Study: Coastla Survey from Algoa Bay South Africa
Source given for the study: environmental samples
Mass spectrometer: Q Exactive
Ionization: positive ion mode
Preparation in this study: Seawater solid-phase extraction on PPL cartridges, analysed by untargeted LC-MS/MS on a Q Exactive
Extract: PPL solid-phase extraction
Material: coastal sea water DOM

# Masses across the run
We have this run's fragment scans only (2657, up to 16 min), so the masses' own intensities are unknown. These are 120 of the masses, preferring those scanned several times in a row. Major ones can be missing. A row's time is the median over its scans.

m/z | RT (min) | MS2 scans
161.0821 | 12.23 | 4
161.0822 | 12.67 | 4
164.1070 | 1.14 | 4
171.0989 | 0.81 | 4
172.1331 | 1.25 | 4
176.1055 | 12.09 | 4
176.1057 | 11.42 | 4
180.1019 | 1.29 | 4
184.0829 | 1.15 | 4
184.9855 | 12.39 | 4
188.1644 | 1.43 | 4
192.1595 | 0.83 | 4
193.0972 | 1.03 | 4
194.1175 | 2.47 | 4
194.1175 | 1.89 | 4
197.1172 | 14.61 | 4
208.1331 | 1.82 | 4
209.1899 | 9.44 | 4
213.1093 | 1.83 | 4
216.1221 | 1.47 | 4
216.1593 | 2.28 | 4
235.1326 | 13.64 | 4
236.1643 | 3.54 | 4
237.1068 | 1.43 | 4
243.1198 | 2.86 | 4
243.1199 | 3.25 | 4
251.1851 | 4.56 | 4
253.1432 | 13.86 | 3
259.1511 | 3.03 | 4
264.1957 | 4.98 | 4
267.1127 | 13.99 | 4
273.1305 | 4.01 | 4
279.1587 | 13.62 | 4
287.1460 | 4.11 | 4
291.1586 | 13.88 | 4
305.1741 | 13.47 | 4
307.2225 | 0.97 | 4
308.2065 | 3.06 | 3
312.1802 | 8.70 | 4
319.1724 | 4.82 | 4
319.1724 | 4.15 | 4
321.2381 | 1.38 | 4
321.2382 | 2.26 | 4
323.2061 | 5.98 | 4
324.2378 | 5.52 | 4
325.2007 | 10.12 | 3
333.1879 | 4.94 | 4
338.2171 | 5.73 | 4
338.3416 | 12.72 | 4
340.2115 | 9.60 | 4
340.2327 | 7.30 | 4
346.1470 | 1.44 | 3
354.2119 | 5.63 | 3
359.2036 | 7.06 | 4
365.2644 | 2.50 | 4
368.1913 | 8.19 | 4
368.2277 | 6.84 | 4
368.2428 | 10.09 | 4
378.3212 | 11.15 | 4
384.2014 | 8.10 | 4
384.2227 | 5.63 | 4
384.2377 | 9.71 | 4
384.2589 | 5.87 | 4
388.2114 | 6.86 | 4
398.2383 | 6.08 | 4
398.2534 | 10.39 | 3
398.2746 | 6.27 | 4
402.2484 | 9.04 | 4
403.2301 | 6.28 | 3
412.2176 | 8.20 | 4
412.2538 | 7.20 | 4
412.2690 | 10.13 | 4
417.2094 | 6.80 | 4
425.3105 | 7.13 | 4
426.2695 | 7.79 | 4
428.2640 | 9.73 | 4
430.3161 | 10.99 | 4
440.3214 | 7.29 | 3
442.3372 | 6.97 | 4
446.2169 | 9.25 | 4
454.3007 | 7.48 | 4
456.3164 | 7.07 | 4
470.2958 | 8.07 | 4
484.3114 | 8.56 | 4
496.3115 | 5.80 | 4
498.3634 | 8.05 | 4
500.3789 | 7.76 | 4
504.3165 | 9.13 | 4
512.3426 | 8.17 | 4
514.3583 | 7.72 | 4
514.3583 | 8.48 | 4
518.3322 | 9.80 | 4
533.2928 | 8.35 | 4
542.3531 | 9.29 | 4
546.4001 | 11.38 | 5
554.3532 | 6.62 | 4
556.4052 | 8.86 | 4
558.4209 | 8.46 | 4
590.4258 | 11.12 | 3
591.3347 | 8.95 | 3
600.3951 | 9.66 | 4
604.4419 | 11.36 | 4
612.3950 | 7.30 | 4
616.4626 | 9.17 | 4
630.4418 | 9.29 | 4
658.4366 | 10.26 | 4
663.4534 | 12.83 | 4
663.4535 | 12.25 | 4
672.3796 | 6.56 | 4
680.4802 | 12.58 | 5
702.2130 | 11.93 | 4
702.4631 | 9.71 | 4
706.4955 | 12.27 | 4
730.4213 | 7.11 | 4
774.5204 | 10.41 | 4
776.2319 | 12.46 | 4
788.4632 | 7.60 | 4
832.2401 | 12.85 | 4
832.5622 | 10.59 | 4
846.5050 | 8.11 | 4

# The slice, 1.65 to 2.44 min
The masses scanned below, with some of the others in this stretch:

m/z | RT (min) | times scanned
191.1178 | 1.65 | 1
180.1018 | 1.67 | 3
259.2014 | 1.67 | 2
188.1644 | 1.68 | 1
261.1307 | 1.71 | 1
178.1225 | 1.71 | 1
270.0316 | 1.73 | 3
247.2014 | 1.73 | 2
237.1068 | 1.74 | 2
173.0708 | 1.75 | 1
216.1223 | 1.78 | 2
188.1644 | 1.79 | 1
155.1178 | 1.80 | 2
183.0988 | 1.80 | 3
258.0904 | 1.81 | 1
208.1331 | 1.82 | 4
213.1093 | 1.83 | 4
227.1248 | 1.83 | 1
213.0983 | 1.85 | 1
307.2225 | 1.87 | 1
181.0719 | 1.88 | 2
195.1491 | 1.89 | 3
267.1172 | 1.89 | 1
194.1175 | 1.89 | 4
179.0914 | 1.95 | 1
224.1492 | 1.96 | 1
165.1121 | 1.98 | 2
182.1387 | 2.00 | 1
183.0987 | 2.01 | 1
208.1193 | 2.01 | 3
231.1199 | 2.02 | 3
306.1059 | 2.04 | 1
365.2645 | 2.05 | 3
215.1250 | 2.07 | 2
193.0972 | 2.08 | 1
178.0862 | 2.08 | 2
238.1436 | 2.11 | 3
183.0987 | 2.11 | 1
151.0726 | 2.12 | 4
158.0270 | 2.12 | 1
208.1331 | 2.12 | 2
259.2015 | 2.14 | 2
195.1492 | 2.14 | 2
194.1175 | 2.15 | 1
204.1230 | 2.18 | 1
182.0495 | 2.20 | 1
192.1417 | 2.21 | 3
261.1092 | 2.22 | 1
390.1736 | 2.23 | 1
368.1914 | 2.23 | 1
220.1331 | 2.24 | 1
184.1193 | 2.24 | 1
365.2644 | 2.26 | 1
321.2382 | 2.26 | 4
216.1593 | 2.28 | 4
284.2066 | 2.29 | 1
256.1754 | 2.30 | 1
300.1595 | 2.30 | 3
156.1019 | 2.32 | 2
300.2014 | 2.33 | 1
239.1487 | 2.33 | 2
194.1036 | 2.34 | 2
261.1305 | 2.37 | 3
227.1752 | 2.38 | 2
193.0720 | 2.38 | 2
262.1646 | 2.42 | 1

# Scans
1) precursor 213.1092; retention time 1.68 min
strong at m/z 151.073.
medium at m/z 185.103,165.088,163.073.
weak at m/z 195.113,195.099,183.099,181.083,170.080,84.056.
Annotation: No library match. No formula scored well.

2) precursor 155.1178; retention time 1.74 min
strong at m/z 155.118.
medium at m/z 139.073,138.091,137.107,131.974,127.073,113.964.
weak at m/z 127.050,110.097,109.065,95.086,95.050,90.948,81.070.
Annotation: Tentative composition C8H15N2O+.

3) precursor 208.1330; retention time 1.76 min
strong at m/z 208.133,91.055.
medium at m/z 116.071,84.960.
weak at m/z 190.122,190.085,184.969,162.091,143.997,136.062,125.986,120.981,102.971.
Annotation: The ion is C12H18NO2+.
Assigned peaks: m/z 208.133 C12H18NO2+ (precursor) | m/z 116.071 C5H10NO2+ (loss of C7H8) | m/z 91.055 C7H7+

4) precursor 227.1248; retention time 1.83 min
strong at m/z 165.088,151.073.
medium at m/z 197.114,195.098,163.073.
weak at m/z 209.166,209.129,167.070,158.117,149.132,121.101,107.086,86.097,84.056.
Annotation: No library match. No formula scored well.

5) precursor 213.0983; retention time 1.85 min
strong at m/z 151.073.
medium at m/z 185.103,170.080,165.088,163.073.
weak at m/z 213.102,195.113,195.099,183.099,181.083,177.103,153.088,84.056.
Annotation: The ion is C8H13N4O3+. This scan alone may not settle the call.

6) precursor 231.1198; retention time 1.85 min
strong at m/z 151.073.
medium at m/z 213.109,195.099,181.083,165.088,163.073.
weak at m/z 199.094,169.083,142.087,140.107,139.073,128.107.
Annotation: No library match. Tentative formulas, best first: C9H20NaO5+ 0.08.

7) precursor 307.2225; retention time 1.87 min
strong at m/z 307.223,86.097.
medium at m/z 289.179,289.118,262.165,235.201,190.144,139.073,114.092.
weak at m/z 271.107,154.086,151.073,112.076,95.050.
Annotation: Tentative composition C14H31N2O5+.
Assigned peaks: m/z 307.223 C14H31N2O5+ (precursor) | m/z 262.165 C12H24NO5+ (loss of C2H7N) | m/z 235.201 C11H27N2O3+ (loss of C3H4O2) | m/z 190.144 C9H20NO3+ | m/z 114.092 C6H12NO+ | m/z 112.076 C6H10NO+ | m/z 86.097 C5H12N+

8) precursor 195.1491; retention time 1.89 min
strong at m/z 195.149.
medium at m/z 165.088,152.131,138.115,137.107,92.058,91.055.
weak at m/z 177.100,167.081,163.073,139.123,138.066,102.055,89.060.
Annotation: Tentative composition C11H19N2O+. This ion alone may not settle the call.
Assigned peaks: m/z 195.149 C11H19N2O+ (precursor) | m/z 139.123 C8H15N2+ (loss of C3H4O) | m/z 137.107 C8H13N2+ (loss of C3H6O) | m/z 91.055 C7H7+

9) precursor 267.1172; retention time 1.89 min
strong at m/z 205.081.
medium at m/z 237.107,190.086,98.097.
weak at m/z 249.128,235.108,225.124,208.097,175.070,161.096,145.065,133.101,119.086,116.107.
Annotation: Likely formula C8H16N6O3 ([M+Na]+, ion C8H16N6NaO3+).
Assigned peaks: m/z 237.107 C7H14N6NaO2+ (loss of CH2O) | m/z 205.081 C6H10N6NaO+ (loss of C2H6O2)
Structure candidates for C8H16N6O3 [M+Na]+, most likely first: COCN(COC)c1nc(N)nc(NCO)n1 47% | COCNc1nc(NCO)nc(NCOC)n1 10% | COCNc1nc(N)nc(N(CO)COC)n1 5% | other 38%

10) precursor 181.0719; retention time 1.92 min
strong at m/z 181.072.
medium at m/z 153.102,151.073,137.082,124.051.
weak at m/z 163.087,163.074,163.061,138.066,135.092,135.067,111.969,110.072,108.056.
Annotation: Likely formula C7H8N4O2 ([M+H]+, ion C7H9N4O2+).

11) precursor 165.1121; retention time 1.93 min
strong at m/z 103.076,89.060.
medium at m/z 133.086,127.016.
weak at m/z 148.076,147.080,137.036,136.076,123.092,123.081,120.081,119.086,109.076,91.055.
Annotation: [M+H]+ of C7H16O4; best candidate, uncertain: Triethylene glycol monomethyl ether, COCCOCCOCCO.
Assigned peaks: m/z 133.086 C6H13O3+ (loss of CH4O) | m/z 103.076 C5H11O2+ (loss of C2H6O2) | m/z 89.060 C4H9O2+ (loss of C3H8O2)
Structure candidates for C7H16O4 [M+H]+, most likely first: Triethylene glycol monomethyl ether, COCCOCCOCCO 60% | other 40%

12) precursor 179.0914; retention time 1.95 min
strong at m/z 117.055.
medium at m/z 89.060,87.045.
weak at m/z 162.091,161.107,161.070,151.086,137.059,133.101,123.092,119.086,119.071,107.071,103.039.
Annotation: Likely formula C7H14O5 ([M+H]+, ion C7H15O5+).
Assigned peaks: m/z 117.055 C5H9O3+ (loss of C2H6O2) | m/z 89.060 C4H9O2+ (loss of C3H6O3) | m/z 87.045 C4H7O2+ (loss of C3H8O3)
Structure candidates for C7H14O5 [M+H]+, most likely first: 2-(2-hydroxyethoxy)ethyl 2-methoxyacetate, COCC(=O)OCCOCCO 17% | other 83%

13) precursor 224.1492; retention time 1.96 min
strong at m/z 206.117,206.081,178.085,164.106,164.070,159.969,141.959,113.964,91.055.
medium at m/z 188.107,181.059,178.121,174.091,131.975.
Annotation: The ion is C9H22NO5+. This ion alone may not settle the call.

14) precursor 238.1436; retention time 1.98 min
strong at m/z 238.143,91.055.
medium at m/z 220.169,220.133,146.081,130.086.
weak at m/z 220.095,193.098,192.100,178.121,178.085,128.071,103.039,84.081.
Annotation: The ion is C13H20NO3+.
Assigned peaks: m/z 238.143 C13H20NO3+ (precursor) | m/z 220.133 C13H18NO2+ (loss of H2O) | m/z 146.081 C6H12NO3+ (loss of C7H8) | m/z 130.086 C6H12NO2+ | m/z 91.055 C7H7+

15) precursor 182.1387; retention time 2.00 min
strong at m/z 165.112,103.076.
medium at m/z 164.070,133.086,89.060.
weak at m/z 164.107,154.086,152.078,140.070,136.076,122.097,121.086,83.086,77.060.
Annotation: Appears at about the same time as scan 11, and the two masses fit one molecule, C7H16O4, as [M+H]+ there and [M+NH4]+ here. [M+NH4]+ of C7H16O4, probably Triethylene glycol monomethyl ether, COCCOCCOCCO. Likely class: Organooxygen compounds.
Assigned peaks: m/z 165.112 C7H17O4+ (loss of NH3) | m/z 133.086 C6H13O3+ | m/z 103.076 C5H11O2+ (*CCOCCOC) | m/z 89.060 C4H9O2+
Structure candidates for C7H16O4 [M+NH4]+, most likely first: Triethylene glycol monomethyl ether, COCCOCCOCCO 80% | other 20%

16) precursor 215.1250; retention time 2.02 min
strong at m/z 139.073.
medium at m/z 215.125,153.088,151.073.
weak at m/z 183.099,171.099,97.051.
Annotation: [M+H]+ of C7H14N6O2; a weak lead is 2-N,4-N-bis(methoxymethyl)-1,3,5-triazine-2,4,6-triamine, COCNc1nc(N)nc(NCOC)n1 or something close to it.

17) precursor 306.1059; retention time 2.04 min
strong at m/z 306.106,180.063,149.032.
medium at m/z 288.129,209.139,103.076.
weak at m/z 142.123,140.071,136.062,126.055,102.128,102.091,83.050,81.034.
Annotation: Likely formula C12H17N3O5 ([M+Na]+, ion C12H17N3NaO5+).
Assigned peaks: m/z 306.106 C12H17N3NaO5+ (precursor) | m/z 180.063 C7H11NNaO3+ | m/z 149.032 C5H6N2NaO2+ | m/z 126.055 C6H8NO2+ | m/z 103.076 C5H11O2+ | m/z 102.091 C5H12NO+ | m/z 81.034 C5H5O+

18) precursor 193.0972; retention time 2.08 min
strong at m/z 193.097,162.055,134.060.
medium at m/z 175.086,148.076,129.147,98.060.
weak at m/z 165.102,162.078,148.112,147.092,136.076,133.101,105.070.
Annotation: Likely formula C10H12N2O2 ([M+H]+, ion C10H13N2O2+).
Assigned peaks: m/z 193.097 C10H13N2O2+ (precursor) | m/z 175.086 C10H11N2O+ (loss of H2O) | m/z 162.055 C9H8NO2+ (loss of CH5N) | m/z 148.076 C9H10NO+ (loss of CH3NO) | m/z 136.076 C8H10NO+ (loss of C2H3NO) | m/z 134.060 C8H8NO+ (loss of C2H5NO) | m/z 98.060 C5H8NO+ (loss of C5H5NO)

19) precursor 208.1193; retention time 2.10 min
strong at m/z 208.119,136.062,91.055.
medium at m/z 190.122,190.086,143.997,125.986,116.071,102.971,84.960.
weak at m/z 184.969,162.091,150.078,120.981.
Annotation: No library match. Tentative formulas, best first: C9H14N5O+ 0.15. Small ions: 136.062 C5H6N5+, 116.071 C5H10NO2+.

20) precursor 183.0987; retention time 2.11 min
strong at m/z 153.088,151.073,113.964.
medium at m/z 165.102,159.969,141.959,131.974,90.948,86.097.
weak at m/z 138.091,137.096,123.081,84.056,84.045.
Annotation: Tentative composition C6H11N6O+. This ion alone may not settle the call.

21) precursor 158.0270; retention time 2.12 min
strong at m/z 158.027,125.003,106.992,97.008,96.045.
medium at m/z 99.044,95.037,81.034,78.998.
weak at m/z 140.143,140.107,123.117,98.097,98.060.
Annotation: Tentative composition C6H8NO2S+. The call may need more than this one scan. Much of the strong signal is not assigned to this ion.

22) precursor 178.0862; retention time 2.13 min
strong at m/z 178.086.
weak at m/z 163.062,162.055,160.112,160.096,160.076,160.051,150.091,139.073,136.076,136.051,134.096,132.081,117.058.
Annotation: The ion is C10H12NO2+.
Assigned peaks: m/z 178.086 C10H12NO2+ (precursor) | m/z 163.062 C9H9NO2+• | m/z 162.055 C9H8NO2+ (loss of CH4) | m/z 160.076 C10H10NO+ (loss of H2O) | m/z 150.091 C9H12NO+ (loss of CO) | m/z 136.076 C8H10NO+ (loss of C2H2O) | m/z 134.096 C9H12N+ (loss of CO2) | m/z 132.081 C9H10N+ (loss of CH2O2) | m/z 117.058 C8H7N+•

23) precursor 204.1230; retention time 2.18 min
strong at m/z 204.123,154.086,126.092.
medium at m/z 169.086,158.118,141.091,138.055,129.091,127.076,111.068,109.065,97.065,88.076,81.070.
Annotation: The ion is C9H18NO4+.
Assigned peaks: m/z 204.123 C9H18NO4+ (precursor) | m/z 169.086 C9H13O3+ (loss of H2O + NH3) | m/z 158.118 C8H16NO2+ (loss of CH2O2) | m/z 154.086 C8H12NO2+ | m/z 141.091 C8H13O2+ (loss of CH5NO2) | m/z 129.091 C7H13O2+ (loss of C2H5NO2) | m/z 127.076 C7H11O2+ (loss of C2H7NO2) | m/z 109.065 C7H9O+ | m/z 97.065 C6H9O+ | m/z 81.070 C6H9+

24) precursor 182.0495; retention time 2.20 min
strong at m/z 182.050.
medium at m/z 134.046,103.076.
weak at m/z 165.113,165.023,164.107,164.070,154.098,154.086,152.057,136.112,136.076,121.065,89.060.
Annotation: Likely formula C6H7N5S ([M+H]+, ion C6H8N5S+).

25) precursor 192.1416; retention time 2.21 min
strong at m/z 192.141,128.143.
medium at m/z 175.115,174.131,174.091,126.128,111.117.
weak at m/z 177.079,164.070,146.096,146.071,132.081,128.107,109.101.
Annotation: Likely formula C9H21NOS ([M+H]+, ion C9H22NOS+).
Assigned peaks: m/z 192.141 C9H22NOS+ (precursor) | m/z 175.115 C9H19OS+ (loss of NH3) | m/z 174.131 C9H20NS+ (loss of H2O) | m/z 128.143 C8H18N+ (loss of CH4OS) | m/z 128.107 C7H14NO+ | m/z 126.128 C8H16N+ | m/z 111.117 C8H15+ | m/z 109.101 C8H13+
Structure candidates for C9H21NOS [M+H]+, most likely first: 8-aminooctyl-methyl-oxidosulfanium, C[S+]([O-])CCCCCCCCN 50% | other 50%

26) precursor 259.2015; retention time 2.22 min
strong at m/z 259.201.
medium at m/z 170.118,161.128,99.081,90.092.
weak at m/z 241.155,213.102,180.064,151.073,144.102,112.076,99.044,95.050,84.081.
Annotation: Tentative composition C13H27N2O3+. The call may need more than this one scan.
Assigned peaks: m/z 259.201 C13H27N2O3+ (precursor) | m/z 170.118 C9H16NO2+ (loss of C4H11NO) | m/z 161.128 C7H17N2O2+ (loss of C6H10O) | m/z 144.102 C7H14NO2+ | m/z 112.076 C6H10NO+ | m/z 99.081 C6H11O+ | m/z 99.044 C5H7O2+ | m/z 95.050 C6H7O+ | m/z 90.092 C4H12NO+ | m/z 84.081 C5H10N+

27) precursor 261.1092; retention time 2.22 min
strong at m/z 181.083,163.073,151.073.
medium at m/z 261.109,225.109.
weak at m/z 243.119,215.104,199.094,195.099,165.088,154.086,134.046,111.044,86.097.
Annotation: The ion is best explained as C11H13N6O2+.
Assigned peaks: m/z 261.109 C11H13N6O2+ (precursor) | m/z 181.083 C6H9N6O+ (loss of C5H4O) | m/z 163.073 C6H7N6+ (loss of C5H6O2)

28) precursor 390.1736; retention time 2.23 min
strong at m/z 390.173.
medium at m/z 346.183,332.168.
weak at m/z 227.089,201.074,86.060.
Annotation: Likely formula C15H29NO9 ([M+Na]+, ion C15H29NNaO9+). Likely class: Carboxylic acids and derivatives. This ion alone may not settle the call.
Assigned peaks: m/z 390.173 C15H29NNaO9+ (precursor) | m/z 346.183 C14H29NNaO7+ (loss of CO2) | m/z 332.168 C13H27NNaO7+ (loss of C2H2O2) | m/z 201.074 C7H14NaO5+

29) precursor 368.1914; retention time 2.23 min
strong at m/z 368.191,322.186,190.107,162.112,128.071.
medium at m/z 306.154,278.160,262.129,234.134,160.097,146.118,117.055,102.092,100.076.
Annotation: Elutes with scan 28, and together they fit one molecule, C15H29NO9, as [M+Na]+ there and [M+H]+ here. The ion is then C15H30NO9+.
Assigned peaks: m/z 368.191 C15H30NO9+ (precursor) | m/z 322.186 C14H28NO7+ (loss of CH2O2) | m/z 306.154 C13H24NO7+ (loss of C2H6O2) | m/z 278.160 C12H24NO6+ (loss of C3H6O3) | m/z 262.129 C11H20NO6+ | m/z 234.134 C10H20NO5+ | m/z 190.107 C8H16NO4+ | m/z 162.112 C7H16NO3+ | m/z 160.097 C7H14NO3+ | m/z 146.118 C7H16NO2+ | m/z 128.071 C6H10NO2+ | m/z 117.055 C5H9O3+ | m/z 102.092 C5H12NO+ | m/z 100.076 C5H10NO+

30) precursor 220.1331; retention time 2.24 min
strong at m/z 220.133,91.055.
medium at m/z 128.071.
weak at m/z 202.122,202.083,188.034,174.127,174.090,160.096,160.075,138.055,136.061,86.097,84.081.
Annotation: The ion is C13H18NO2+.
Assigned peaks: m/z 220.133 C13H18NO2+ (precursor) | m/z 202.122 C13H16NO+ (loss of H2O) | m/z 138.055 C7H8NO2+ (loss of C6H10) | m/z 128.071 C6H10NO2+ (loss of C7H8) | m/z 91.055 C7H7+ | m/z 86.097 C5H12N+ | m/z 84.081 C5H10N+

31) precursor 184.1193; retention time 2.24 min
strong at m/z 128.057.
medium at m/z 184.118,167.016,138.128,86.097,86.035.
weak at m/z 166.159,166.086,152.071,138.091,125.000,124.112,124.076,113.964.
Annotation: Likely formula C7H13N5O ([M+H]+, ion C7H14N5O+). The call may need more than this one scan.
Assigned peaks: m/z 184.118 C7H14N5O+ (precursor) | m/z 86.097 C5H12N+ (loss of C2H2N4O)
Structure candidates for C7H13N5O [M+H]+, most likely first: Terbutylazine-desethyl-2-hydroxy, CC(C)(C)Nc1nc(N)nc(O)n1 22% | other 78%

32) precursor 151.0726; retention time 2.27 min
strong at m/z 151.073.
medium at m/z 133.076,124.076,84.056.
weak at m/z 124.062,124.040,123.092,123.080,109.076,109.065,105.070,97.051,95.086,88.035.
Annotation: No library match. No formula scored well. Small ions: 109.076 C6H9N2+, 109.065 C7H9O+, 97.051 C3H5N4+, 95.086 C7H11+.

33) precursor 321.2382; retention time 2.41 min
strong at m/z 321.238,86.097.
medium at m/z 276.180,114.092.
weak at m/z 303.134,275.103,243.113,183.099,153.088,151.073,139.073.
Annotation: Tentative composition C15H33N2O5+.
Assigned peaks: m/z 321.238 C15H33N2O5+ (precursor) | m/z 276.180 C13H26NO5+ (loss of C2H7N) | m/z 114.092 C6H12NO+ | m/z 86.097 C5H12N+

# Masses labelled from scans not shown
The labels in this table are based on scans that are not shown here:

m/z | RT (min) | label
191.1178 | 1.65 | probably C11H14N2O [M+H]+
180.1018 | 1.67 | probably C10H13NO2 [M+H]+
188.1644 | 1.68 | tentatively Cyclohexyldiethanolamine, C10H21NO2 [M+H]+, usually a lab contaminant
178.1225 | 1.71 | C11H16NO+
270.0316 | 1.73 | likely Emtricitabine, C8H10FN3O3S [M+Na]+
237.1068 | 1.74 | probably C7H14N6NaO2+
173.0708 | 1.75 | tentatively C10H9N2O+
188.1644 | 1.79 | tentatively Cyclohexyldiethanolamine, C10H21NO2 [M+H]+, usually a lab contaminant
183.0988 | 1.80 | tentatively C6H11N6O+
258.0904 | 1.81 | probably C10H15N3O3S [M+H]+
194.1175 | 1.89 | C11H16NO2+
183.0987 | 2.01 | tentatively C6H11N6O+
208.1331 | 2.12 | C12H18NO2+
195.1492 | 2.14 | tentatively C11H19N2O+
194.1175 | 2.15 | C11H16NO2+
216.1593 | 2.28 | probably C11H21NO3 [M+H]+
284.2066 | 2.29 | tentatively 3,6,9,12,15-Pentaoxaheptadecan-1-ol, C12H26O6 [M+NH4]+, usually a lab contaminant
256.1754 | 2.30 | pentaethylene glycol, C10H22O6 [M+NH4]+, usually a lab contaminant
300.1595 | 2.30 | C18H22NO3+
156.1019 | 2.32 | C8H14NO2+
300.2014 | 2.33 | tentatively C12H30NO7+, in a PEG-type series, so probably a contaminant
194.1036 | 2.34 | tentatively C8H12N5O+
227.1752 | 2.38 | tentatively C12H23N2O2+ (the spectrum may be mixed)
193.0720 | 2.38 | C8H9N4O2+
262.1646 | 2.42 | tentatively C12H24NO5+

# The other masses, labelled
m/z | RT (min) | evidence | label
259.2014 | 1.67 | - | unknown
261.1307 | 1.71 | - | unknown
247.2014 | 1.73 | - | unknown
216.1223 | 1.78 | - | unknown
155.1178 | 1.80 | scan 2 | tentatively C8H15N2O+
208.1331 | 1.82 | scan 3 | C12H18NO2+
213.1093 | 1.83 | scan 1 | unknown
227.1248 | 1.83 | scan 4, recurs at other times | unknown (perhaps background, or a peak's tail)
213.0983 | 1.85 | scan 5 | probably C8H13N4O3+
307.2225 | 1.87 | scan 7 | tentatively C14H31N2O5+
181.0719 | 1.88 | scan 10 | probably C7H8N4O2 [M+H]+
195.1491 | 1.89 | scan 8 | tentatively C11H19N2O+
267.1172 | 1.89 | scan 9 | probably C8H16N6O3 [M+Na]+
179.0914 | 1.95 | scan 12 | probably C7H14O5 [M+H]+
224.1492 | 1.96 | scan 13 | probably C9H22NO5+
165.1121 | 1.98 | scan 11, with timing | probably [M+H]+ of the molecule that gives 182.1387 (likely Triethylene glycol monomethyl ether), usually a lab contaminant
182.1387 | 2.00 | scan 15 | likely Triethylene glycol monomethyl ether, C7H16O4 [M+NH4]+, usually a lab contaminant
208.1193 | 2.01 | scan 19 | unknown
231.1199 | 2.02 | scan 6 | unknown
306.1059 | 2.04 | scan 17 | probably C12H17N3O5 [M+Na]+
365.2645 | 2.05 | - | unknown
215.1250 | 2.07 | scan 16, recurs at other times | tentatively 2-N,4-N-bis(methoxymethyl)-1,3,5-triazine-2,4,6-triamine or an isomer, C7H14N6O2 [M+H]+, usually a lab contaminant (perhaps background, or a peak's tail)
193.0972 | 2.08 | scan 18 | probably C10H12N2O2 [M+H]+
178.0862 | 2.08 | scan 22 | C10H12NO2+
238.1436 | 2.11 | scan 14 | C13H20NO3+
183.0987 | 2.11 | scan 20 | tentatively C6H11N6O+
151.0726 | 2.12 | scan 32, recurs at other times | unknown (perhaps background, or a peak's tail)
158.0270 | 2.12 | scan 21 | tentatively C6H8NO2S+ (the spectrum may be mixed)
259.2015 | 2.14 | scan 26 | tentatively C13H27N2O3+
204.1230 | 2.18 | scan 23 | C9H18NO4+
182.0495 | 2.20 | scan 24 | probably C6H7N5S [M+H]+
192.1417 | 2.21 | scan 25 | probably C9H21NOS [M+H]+
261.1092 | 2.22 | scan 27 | C11H13N6O2+
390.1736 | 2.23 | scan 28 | probably C15H29NO9 [M+Na]+
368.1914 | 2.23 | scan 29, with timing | probably [M+H]+ of the molecule that gives 390.1736 (C15H29NO9)
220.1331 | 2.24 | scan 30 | C13H18NO2+
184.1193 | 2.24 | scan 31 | probably C7H13N5O [M+H]+
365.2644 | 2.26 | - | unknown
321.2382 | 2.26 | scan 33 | tentatively C15H33N2O5+
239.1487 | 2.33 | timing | probably [M+H]+ of the molecule that gives 256.1754 (pentaethylene glycol), usually a lab contaminant
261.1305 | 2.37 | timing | probably [M+Na]+ of the molecule that gives 256.1754 (pentaethylene glycol), usually a lab contaminant

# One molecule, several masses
- At 2.00 min, 2 masses probably come from one molecule, likely Triethylene glycol monomethyl ether (C7H16O4), usually a lab contaminant: 182.1387 [M+NH4]+ and 165.1121 [M+H]+.
- At 2.23 min, 2 masses probably come from one molecule, C15H29NO9: 390.1736 [M+Na]+ and 368.1914 [M+H]+.
- At 2.30 min, 3 masses probably come from one molecule, pentaethylene glycol (C10H22O6), usually a lab contaminant: 256.1754 [M+NH4]+, 239.1487 [M+H]+ and 261.1305 [M+Na]+.